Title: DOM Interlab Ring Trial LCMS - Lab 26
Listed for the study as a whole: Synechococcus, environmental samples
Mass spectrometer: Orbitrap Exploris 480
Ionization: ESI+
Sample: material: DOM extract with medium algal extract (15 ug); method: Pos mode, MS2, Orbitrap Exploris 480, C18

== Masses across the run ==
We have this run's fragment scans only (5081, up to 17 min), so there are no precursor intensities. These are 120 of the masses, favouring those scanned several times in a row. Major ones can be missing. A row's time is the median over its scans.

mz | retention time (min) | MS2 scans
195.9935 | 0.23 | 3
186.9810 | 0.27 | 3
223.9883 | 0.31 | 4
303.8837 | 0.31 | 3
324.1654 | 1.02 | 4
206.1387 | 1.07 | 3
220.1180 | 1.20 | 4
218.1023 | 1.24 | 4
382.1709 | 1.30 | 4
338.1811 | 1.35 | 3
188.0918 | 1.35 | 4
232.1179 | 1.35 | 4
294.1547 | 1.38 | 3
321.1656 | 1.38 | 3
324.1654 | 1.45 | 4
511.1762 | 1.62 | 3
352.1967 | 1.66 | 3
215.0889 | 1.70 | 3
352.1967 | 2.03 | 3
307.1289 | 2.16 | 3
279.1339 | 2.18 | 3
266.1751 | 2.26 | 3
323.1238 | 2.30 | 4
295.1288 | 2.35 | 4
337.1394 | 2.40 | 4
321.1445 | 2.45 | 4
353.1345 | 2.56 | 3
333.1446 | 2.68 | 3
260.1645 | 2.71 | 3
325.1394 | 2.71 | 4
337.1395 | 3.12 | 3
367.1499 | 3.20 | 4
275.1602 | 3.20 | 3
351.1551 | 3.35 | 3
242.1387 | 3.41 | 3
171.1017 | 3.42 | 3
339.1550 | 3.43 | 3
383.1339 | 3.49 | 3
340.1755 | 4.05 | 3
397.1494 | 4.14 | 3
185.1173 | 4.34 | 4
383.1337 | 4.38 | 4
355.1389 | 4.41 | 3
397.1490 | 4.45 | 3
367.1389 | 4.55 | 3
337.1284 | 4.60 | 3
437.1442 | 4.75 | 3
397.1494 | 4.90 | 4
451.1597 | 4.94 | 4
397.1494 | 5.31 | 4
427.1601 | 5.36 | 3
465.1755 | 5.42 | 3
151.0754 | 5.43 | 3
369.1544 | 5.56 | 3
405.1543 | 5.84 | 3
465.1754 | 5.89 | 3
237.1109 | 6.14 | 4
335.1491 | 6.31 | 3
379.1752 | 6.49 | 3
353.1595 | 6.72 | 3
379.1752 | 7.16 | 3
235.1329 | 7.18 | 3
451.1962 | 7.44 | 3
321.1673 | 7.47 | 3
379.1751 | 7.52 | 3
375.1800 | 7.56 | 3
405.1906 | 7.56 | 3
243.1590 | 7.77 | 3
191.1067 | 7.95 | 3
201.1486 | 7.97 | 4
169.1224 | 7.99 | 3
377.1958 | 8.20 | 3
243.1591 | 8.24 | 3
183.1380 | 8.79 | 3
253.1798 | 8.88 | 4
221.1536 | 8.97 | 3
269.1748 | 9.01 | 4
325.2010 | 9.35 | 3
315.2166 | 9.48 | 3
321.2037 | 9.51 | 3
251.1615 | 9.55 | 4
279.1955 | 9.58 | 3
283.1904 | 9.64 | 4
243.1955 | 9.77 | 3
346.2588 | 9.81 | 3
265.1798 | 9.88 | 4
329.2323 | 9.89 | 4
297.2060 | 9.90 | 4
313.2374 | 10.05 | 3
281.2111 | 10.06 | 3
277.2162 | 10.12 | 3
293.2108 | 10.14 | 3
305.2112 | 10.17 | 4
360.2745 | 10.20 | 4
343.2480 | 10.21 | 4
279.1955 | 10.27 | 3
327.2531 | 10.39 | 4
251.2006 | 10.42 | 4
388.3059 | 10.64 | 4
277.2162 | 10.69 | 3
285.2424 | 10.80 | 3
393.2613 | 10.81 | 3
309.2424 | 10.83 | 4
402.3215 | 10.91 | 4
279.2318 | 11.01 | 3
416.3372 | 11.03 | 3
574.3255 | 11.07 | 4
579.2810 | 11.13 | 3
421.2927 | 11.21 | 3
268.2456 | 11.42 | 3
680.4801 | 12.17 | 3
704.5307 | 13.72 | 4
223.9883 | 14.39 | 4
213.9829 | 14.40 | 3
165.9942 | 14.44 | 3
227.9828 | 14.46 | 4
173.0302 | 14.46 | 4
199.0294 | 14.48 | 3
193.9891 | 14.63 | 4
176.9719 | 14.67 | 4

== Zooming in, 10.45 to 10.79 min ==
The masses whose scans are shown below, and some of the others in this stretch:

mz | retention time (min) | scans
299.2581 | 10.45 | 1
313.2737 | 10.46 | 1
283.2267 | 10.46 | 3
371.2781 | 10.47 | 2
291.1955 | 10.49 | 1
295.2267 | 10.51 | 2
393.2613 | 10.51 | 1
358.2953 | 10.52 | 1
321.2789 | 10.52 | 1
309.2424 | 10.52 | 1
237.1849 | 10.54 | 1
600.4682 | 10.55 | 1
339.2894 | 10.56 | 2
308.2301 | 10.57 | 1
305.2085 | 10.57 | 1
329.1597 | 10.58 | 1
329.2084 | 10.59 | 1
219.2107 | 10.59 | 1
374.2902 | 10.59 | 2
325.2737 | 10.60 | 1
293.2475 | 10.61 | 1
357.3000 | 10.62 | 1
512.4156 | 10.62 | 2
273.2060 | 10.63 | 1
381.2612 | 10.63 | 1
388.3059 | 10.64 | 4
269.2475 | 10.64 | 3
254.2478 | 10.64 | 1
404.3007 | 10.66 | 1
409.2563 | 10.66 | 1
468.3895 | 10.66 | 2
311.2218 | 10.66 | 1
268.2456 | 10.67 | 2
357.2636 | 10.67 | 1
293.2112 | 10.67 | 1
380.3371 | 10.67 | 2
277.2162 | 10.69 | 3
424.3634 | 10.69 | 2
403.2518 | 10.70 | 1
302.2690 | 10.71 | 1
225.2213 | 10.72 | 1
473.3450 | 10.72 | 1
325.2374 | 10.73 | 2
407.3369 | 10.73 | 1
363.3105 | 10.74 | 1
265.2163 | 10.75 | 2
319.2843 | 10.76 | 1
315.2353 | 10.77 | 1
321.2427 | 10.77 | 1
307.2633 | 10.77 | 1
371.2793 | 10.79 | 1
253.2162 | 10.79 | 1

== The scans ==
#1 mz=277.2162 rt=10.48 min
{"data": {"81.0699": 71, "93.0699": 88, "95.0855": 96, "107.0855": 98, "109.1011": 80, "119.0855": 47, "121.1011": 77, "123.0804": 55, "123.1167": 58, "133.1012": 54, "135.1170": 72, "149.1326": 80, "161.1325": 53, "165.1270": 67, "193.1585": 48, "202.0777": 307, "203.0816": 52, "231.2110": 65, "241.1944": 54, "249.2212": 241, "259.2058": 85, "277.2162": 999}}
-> Composition C18H29O2+; not identified further.
Fragment ions: 81.0699 C6H9+ | 93.0699 C7H9+ | 95.0855 C7H11+ | 107.0855 C8H11+ | 109.1011 C8H13+ | 119.0855 C9H11+ | 121.1011 C9H13+ | 123.0804 C8H11O+ | 123.1167 C9H15+ | 133.1012 C10H13+ | 135.1170 C10H15+ | 149.1326 C11H17+ | 161.1325 C12H17+ | 165.1270 C11H17O+ | 193.1585 C13H21O+ (C5H8O lost) | 231.2110 C17H27+ (CH2O2 lost) | 241.1944 C18H25+ (2 H2O lost) | 249.2212 C17H29O+ (CO lost) | 259.2058 C18H27O+ (H2O lost) | 277.2162 C18H29O2+ (precursor)

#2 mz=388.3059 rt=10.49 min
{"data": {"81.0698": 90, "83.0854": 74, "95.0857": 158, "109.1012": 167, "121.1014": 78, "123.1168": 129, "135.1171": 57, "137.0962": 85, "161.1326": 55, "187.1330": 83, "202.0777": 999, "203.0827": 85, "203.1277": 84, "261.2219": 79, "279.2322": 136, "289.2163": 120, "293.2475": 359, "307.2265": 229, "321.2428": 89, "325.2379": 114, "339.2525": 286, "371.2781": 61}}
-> C21H42NO5+; most likely C21H38O5 as [M+NH4]+. No structure assigned.
Fragment ions: 81.0698 C6H9+ | 83.0854 C6H11+ | 95.0857 C7H11+ | 109.1012 C8H13+ | 121.1014 C9H13+ | 123.1168 C9H15+ | 135.1171 C10H15+ | 137.0962 C9H13O+ | 161.1326 C12H17+ | 187.1330 C10H19O3+ | 203.1277 C10H19O4+ | 261.2219 C18H29O+ | 279.2322 C18H31O2+ | 289.2163 C19H29O2+ | 293.2475 C19H33O2+ | 307.2265 C19H31O3+ | 321.2428 C20H33O3+ | 325.2379 C19H33O4+ | 339.2525 C20H35O4+ | 371.2781 C21H39O5+ (NH3 lost)

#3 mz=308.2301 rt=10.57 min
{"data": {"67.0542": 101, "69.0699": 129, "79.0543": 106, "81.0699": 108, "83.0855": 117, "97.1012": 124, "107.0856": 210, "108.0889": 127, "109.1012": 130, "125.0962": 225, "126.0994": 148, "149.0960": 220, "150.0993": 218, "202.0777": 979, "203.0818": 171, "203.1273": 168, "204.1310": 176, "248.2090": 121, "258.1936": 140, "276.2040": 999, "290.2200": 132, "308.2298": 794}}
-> Composition C19H31O3+; not identified further. What was isolated is the M+1 isotope of that ion.

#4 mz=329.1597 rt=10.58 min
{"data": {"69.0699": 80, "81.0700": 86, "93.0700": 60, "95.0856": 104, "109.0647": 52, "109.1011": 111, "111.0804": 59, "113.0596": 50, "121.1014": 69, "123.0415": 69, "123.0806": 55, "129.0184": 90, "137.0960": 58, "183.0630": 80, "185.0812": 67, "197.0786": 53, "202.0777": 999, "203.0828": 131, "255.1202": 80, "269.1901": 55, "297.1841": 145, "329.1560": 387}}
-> Low-mass fragments fit 137.0960 C9H13O+, 129.0184 C5H5O4+, 123.0806 C8H11O+, 121.1014 C9H13+, 113.0596 C6H9O2+, 111.0804 C7H11O+, 109.1011 C8H13+, 109.0647 C7H9O+, 95.0856 C7H11+, 93.0700 C7H9+, 81.0700 C6H9+, 69.0699 C5H9+. Candidate ion formulas, none certain: C16H25O7+, score 0.14.

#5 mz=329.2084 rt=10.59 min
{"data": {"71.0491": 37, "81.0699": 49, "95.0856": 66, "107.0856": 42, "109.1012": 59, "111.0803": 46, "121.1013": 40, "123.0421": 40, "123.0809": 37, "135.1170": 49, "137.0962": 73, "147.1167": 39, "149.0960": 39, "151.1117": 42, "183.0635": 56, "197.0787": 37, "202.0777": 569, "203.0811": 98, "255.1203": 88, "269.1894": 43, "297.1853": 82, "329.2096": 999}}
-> Composition C19H30NaO3+; not identified further. Another ion of the same compound would help confirm this.

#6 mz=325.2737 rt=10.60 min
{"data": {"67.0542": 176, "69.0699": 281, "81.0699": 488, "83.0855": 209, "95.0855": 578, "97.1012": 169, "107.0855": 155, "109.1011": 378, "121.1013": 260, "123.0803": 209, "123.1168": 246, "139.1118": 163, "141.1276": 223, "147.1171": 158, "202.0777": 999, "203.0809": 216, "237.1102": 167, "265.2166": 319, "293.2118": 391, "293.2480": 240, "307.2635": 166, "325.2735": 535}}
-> C20H37O3+; most likely C20H36O3 as [M+H]+. No structure assigned.
Fragment ions: 67.0542 C5H7+ | 69.0699 C5H9+ | 81.0699 C6H9+ | 83.0855 C6H11+ | 95.0855 C7H11+ | 97.1012 C7H13+ | 107.0855 C8H11+ | 109.1011 C8H13+ | 121.1013 C9H13+ | 123.0803 C8H11O+ | 123.1168 C9H15+ | 139.1118 C9H15O+ | 141.1276 C9H17O+ | 147.1171 C11H15+ | 265.2166 C17H29O2+ (C3H8O lost) | 293.2480 C19H33O2+ (CH4O lost) | 307.2635 C20H35O2+ (H2O lost) | 325.2735 C20H37O3+ (precursor)

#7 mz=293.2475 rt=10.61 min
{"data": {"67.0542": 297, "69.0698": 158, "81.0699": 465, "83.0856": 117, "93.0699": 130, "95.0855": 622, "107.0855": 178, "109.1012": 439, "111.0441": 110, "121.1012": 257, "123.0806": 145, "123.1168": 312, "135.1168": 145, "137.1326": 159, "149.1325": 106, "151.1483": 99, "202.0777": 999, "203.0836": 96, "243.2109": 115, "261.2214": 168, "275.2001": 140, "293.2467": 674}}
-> C19H33O2+; most likely C19H32O2 as [M+H]+. No structure assigned. Likely class: Fatty Acyls.
Fragment ions: 67.0542 C5H7+ | 69.0698 C5H9+ | 81.0699 C6H9+ | 83.0856 C6H11+ | 93.0699 C7H9+ | 95.0855 C7H11+ | 107.0855 C8H11+ | 109.1012 C8H13+ | 111.0441 C6H7O2+ | 121.1012 C9H13+ | 123.0806 C8H11O+ | 123.1168 C9H15+ | 135.1168 C10H15+ | 137.1326 C10H17+ | 149.1325 C11H17+ | 151.1483 C11H19+ | 243.2109 C18H27+ | 261.2214 C18H29O+ (CH4O lost) | 293.2467 C19H33O2+ (precursor)

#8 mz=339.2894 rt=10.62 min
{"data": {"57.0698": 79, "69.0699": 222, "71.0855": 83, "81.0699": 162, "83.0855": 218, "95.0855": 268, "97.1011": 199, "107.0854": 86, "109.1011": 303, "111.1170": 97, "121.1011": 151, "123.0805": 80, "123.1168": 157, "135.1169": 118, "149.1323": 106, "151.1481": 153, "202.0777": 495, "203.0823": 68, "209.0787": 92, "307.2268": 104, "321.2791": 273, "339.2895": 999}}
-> Composition C21H39O3+; not identified further.
Fragment ions: 57.0698 C4H9+ | 69.0699 C5H9+ | 71.0855 C5H11+ | 81.0699 C6H9+ | 83.0855 C6H11+ | 95.0855 C7H11+ | 97.1011 C7H13+ | 107.0854 C8H11+ | 109.1011 C8H13+ | 111.1170 C8H15+ | 121.1011 C9H13+ | 123.0805 C8H11O+ | 123.1168 C9H15+ | 135.1169 C10H15+ | 149.1323 C11H17+ | 151.1481 C11H19+ | 321.2791 C21H37O2+ (H2O lost) | 339.2895 C21H39O3+ (precursor)

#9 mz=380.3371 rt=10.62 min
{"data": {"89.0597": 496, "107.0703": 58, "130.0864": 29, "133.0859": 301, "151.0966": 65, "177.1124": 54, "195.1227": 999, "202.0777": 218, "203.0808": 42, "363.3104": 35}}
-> Tentatively 3,6,9,12-Tetraoxatetracosan-1-ol, CCCCCCCCCCCCOCCOCCOCCOCCO or a related isomer (C20H42O5, [M+NH4]+).
Fragment ions: 107.0703 C4H11O3+ | 151.0966 C6H15O4+ | 195.1227 C8H19O5+

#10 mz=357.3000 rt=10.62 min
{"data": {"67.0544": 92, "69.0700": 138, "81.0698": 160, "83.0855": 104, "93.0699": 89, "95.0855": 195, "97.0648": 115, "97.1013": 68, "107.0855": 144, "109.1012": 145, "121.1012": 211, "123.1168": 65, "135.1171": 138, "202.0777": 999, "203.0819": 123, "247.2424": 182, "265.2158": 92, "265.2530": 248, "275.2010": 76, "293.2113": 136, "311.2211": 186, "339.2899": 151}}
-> Composition C21H41O4+; not identified further.
Fragment ions: 67.0544 C5H7+ | 69.0700 C5H9+ | 81.0698 C6H9+ | 83.0855 C6H11+ | 93.0699 C7H9+ | 95.0855 C7H11+ | 97.0648 C6H9O+ | 97.1013 C7H13+ | 107.0855 C8H11+ | 109.1012 C8H13+ | 121.1012 C9H13+ | 123.1168 C9H15+ | 135.1171 C10H15+ | 247.2424 C18H31+ | 265.2530 C18H33O+ (C3H8O3 lost) | 339.2899 C21H39O3+ (H2O lost)

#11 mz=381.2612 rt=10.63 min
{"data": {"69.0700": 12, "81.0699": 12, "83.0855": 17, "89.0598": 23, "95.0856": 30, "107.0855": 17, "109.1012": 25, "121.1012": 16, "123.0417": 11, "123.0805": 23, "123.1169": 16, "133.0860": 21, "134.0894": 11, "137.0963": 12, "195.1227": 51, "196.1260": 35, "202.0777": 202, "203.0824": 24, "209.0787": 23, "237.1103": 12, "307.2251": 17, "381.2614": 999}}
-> Tentative composition C20H38NaO5+. Another ion of the same compound would help confirm this.

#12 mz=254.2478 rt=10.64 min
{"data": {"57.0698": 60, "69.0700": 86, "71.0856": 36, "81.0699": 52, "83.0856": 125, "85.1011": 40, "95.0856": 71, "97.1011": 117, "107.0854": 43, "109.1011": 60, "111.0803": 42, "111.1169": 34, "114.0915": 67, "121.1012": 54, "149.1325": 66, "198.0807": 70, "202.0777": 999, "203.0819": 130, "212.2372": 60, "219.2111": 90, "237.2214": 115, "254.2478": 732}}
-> Composition C16H32NO+; not identified further.

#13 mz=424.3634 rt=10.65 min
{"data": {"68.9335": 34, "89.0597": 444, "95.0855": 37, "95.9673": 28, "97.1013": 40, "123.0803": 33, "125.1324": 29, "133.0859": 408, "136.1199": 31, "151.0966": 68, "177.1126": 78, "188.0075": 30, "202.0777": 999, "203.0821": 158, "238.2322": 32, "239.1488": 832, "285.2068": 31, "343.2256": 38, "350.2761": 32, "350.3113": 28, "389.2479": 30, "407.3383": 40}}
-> Tentative composition C22H50NO6+.
Fragment ions: 97.1013 C7H13+ | 151.0966 C6H15O4+ | 239.1488 C10H23O6+

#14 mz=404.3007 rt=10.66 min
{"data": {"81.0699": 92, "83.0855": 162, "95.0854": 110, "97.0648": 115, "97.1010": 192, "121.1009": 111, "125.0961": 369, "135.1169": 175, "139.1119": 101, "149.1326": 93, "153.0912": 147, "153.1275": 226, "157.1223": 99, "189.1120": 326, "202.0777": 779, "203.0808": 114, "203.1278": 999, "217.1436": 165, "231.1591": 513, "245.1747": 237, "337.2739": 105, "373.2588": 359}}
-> C21H42NO6+; most likely C21H38O6 as [M+NH4]+. No structure assigned.
Fragment ions: 81.0699 C6H9+ | 83.0855 C6H11+ | 95.0854 C7H11+ | 97.0648 C6H9O+ | 97.1010 C7H13+ | 121.1009 C9H13+ | 125.0961 C8H13O+ | 135.1169 C10H15+ | 139.1119 C9H15O+ | 149.1326 C11H17+ | 153.0912 C9H13O2+ | 153.1275 C10H17O+ | 157.1223 C9H17O2+ | 189.1120 C9H17O4+ | 203.1278 C10H19O4+ | 217.1436 C11H21O4+ | 231.1591 C12H23O4+ | 245.1747 C13H25O4+ | 373.2588 C20H37O6+ (CH5N lost)

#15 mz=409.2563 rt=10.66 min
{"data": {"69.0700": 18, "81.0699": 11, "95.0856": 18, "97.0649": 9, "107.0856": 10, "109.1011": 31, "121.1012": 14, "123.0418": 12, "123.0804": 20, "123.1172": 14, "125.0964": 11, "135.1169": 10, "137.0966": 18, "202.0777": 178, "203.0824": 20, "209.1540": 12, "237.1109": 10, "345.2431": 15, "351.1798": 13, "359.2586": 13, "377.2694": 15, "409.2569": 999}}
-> Appears at about the same time as scan 14, and the two masses fit one molecule, C21H38O6, as [M+NH4]+ there and [M+Na]+ here. So this ion is probably C21H38NaO6+.

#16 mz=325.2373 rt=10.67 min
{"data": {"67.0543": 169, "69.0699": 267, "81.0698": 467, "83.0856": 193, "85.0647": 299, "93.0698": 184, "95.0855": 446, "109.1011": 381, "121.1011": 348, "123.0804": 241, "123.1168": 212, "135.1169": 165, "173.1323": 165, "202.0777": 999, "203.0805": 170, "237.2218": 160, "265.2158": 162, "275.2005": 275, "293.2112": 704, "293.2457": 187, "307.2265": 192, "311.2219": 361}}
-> C19H33O4+; most likely C19H32O4 as [M+H]+. No structure assigned.
Fragment ions: 67.0543 C5H7+ | 69.0699 C5H9+ | 81.0698 C6H9+ | 83.0856 C6H11+ | 85.0647 C5H9O+ | 93.0698 C7H9+ | 95.0855 C7H11+ | 109.1011 C8H13+ | 121.1011 C9H13+ | 123.0804 C8H11O+ | 123.1168 C9H15+ | 135.1169 C10H15+ | 173.1323 C13H17+ | 237.2218 C16H29O+ (C3H4O3 lost) | 265.2158 C17H29O2+ (C2H4O2 lost) | 275.2005 C18H27O2+ | 293.2112 C18H29O3+ (CH4O lost) | 307.2265 C19H31O3+ (H2O lost) | 311.2219 C18H31O4+ (CH2 lost)

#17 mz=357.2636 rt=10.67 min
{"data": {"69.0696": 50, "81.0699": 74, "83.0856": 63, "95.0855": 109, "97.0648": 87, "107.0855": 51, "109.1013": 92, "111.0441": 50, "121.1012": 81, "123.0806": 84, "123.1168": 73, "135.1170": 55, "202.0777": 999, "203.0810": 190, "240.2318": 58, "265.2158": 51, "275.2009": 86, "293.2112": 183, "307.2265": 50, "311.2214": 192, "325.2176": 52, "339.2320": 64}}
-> C20H37O5+; most likely C20H36O5 as [M+H]+. No structure assigned.

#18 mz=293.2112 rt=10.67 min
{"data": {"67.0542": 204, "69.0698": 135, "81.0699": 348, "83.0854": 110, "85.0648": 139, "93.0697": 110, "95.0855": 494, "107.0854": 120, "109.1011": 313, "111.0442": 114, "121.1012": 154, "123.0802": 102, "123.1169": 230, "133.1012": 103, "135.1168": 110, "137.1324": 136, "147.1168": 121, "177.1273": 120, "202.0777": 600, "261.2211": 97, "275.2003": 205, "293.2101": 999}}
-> Composition C18H29O3+; not identified further.
Fragment ions: 67.0542 C5H7+ | 69.0698 C5H9+ | 81.0699 C6H9+ | 83.0854 C6H11+ | 85.0648 C5H9O+ | 93.0697 C7H9+ | 95.0855 C7H11+ | 107.0854 C8H11+ | 109.1011 C8H13+ | 111.0442 C6H7O2+ | 121.1012 C9H13+ | 123.0802 C8H11O+ | 123.1169 C9H15+ | 133.1012 C10H13+ | 135.1168 C10H15+ | 137.1324 C10H17+ | 147.1168 C11H15+ | 177.1273 C12H17O+ | 275.2003 C18H27O2+ (H2O lost) | 293.2101 C18H29O3+ (precursor)

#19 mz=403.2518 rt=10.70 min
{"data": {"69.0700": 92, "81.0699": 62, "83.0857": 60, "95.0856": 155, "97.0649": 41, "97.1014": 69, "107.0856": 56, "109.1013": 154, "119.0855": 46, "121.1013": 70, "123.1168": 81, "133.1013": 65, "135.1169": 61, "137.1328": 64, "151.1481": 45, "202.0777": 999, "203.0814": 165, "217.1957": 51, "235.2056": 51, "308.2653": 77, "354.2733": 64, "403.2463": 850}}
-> Low-mass fragments fit 137.1328 C10H17+, 135.1169 C10H15+, 133.1013 C10H13+, 123.1168 C9H15+, 121.1013 C9H13+, 109.1013 C8H13+, 107.0856 C8H11+, 97.1014 C7H13+, 95.0856 C7H11+, 83.0857 C6H11+, 81.0699 C6H9+, 69.0700 C5H9+.

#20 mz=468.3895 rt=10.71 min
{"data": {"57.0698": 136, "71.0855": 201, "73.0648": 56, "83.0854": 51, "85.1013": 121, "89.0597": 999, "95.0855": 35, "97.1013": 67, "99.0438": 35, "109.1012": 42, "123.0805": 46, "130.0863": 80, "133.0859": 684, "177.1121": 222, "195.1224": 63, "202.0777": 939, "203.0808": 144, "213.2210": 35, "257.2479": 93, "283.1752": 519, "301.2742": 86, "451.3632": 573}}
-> Tentatively Hexaethylene glycol monododecyl ether, CCCCCCCCCCCCOCCOCCOCCOCCOCCOCCO or a related isomer (C24H50O7, [M+NH4]+).
Fragment ions: 57.0698 C4H9+ | 71.0855 C5H11+ | 73.0648 C4H9O+ | 83.0854 C6H11+ | 85.1013 C6H13+ | 97.1013 C7H13+ | 109.1012 C8H13+ | 123.0805 C8H11O+ | 195.1224 C8H19O5+ | 257.2479 C16H33O2+ | 283.1752 C12H27O7+ | 451.3632 C24H51O7+ (NH3 lost)

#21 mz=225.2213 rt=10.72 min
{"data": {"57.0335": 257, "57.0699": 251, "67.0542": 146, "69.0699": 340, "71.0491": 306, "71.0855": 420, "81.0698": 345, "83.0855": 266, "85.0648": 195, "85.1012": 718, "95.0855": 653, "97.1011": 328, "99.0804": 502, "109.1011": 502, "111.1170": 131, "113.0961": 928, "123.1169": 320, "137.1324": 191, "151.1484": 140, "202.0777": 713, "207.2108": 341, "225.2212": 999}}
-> C15H29O+; most likely C15H28O as [M+H]+. No structure assigned.
Fragment ions: 57.0335 C3H5O+ | 57.0699 C4H9+ | 67.0542 C5H7+ | 69.0699 C5H9+ | 71.0491 C4H7O+ | 71.0855 C5H11+ | 81.0698 C6H9+ | 83.0855 C6H11+ | 85.0648 C5H9O+ | 85.1012 C6H13+ | 95.0855 C7H11+ | 97.1011 C7H13+ | 99.0804 C6H11O+ | 109.1011 C8H13+ | 111.1170 C8H15+ | 113.0961 C7H13O+ | 123.1169 C9H15+ | 137.1324 C10H17+ (C5H12O lost) | 151.1484 C11H19+ (C4H10O lost) | 207.2108 C15H27+ (H2O lost) | 225.2212 C15H29O+ (precursor)

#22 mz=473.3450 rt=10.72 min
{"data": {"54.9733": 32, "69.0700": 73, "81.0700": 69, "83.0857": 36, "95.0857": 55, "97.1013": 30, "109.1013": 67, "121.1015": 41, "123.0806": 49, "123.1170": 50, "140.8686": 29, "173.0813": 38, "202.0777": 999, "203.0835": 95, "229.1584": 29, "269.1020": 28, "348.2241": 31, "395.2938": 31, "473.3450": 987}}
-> Elutes with scan 20, and together they fit one molecule, C24H50O7, as [M+NH4]+ there and [M+Na]+ here. That would make the ion C24H50NaO7+.

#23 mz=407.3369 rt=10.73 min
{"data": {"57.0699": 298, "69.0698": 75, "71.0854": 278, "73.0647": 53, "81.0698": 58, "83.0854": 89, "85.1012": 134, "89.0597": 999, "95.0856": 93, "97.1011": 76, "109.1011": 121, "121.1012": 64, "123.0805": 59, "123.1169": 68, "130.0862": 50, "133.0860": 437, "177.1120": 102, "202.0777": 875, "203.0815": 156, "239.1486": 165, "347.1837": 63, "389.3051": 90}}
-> C22H47O6+; most likely C22H46O6 as [M+H]+. No structure assigned.
Structure candidates for C22H46O6 [M+H]+, most likely first: Laureth-5, CCCCCCCCCCCCOCCOCCOCCOCCOCCO, p=0.17 | not listed, p=0.83
Fragment ions: 57.0699 C4H9+ | 69.0698 C5H9+ | 71.0854 C5H11+ | 73.0647 C4H9O+ | 81.0698 C6H9+ | 83.0854 C6H11+ | 85.1012 C6H13+ | 95.0856 C7H11+ | 97.1011 C7H13+ | 109.1011 C8H13+ | 121.1012 C9H13+ | 123.0805 C8H11O+ | 123.1169 C9H15+ | 239.1486 C10H23O6+

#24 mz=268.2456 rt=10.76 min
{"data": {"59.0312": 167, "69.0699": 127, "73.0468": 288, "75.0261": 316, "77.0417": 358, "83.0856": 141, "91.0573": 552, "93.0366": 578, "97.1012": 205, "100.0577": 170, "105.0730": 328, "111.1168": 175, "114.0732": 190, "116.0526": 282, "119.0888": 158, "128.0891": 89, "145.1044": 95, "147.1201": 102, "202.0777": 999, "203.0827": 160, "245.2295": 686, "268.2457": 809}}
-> No confident match or formula.

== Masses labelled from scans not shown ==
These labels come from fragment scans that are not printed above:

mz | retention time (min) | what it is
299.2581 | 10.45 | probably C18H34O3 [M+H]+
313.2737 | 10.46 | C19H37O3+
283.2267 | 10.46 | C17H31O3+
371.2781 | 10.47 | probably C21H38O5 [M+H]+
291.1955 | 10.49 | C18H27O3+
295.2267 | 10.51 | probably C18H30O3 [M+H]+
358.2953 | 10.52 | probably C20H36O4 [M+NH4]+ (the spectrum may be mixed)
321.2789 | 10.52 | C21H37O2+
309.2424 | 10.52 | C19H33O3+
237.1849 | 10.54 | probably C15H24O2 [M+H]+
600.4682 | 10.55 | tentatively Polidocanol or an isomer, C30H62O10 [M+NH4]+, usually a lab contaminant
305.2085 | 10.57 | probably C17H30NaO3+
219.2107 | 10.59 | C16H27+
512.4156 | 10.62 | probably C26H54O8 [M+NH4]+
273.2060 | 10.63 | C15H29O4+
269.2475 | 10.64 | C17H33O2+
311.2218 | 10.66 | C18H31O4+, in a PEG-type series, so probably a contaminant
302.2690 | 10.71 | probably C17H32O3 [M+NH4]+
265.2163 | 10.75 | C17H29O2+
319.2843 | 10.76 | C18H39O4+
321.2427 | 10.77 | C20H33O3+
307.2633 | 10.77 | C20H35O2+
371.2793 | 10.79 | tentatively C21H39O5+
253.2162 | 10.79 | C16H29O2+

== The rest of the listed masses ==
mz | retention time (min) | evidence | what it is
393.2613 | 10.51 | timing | probably [M+Na]+ of the molecule that gives 371.2781 (C21H38O5)
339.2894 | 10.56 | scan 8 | C21H39O3+
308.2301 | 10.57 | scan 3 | perhaps an isotope peak of C19H31O3+
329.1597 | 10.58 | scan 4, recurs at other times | unlabelled (perhaps background, or a peak's tail)
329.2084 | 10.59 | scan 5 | probably C19H30NaO3+
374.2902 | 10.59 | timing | probably [M+NH4]+ of the molecule that gives 357.2636 (C20H36O5)
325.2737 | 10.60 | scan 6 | probably C20H36O3 [M+H]+
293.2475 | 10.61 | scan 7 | probably C19H32O2 [M+H]+
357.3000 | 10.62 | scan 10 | C21H41O4+
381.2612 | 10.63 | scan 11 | tentatively C20H38NaO5+
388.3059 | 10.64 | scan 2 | probably C21H38O5 [M+NH4]+
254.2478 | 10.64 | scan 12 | probably C16H32NO+
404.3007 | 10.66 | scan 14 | probably C21H38O6 [M+NH4]+
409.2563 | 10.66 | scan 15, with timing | probably [M+Na]+ of the molecule that gives 404.3007 (C21H38O6)
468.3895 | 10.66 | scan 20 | tentatively Hexaethylene glycol monododecyl ether or an isomer, C24H50O7 [M+NH4]+, usually a lab contaminant
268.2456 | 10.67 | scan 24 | unlabelled
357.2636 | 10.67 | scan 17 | probably C20H36O5 [M+H]+
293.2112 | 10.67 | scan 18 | C18H29O3+
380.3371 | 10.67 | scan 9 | tentatively 3,6,9,12-Tetraoxatetracosan-1-ol or an isomer, C20H42O5 [M+NH4]+, usually a lab contaminant
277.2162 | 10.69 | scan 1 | C18H29O2+
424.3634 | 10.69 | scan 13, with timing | probably [M+NH4]+ of the molecule that gives 407.3369 (C22H46O6)
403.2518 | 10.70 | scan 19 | unlabelled
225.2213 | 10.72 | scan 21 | probably C15H28O [M+H]+
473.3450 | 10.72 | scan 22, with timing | probably [M+Na]+ of the molecule that gives 468.3895 (tentatively Hexaethylene glycol monododecyl ether or an isomer), usually a lab contaminant
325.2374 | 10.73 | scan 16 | probably C19H32O4 [M+H]+
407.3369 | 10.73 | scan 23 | probably C22H46O6 [M+H]+
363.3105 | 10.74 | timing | probably [M+H]+ of the molecule that gives 380.3371 (tentatively 3,6,9,12-Tetraoxatetracosan-1-ol or an isomer), usually a lab contaminant
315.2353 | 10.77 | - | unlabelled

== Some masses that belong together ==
- At 10.47 min, 2 masses probably come from one molecule, C21H38O5: 371.2781 [M+H]+ and 393.2613 [M+Na]+.
- At 10.66 min, 2 masses probably come from one molecule, C21H38O6: 404.3007 [M+NH4]+ and 409.2563 [M+Na]+.
- At 10.66 min, 2 masses probably come from one molecule, tentatively Hexaethylene glycol monododecyl ether or an isomer (C24H50O7), usually a lab contaminant: 468.3895 [M+NH4]+ and 473.3450 [M+Na]+.
- At 10.67 min, 2 masses probably come from one molecule, C20H36O5: 357.2636 [M+H]+ and 374.2902 [M+NH4]+.
- At 10.67 min, 2 masses probably come from one molecule, tentatively 3,6,9,12-Tetraoxatetracosan-1-ol or an isomer (C20H42O5), usually a lab contaminant: 380.3371 [M+NH4]+ and 363.3105 [M+H]+.
- At 10.73 min, 2 masses probably come from one molecule, C22H46O6: 407.3369 [M+H]+ and 424.3634 [M+NH4]+.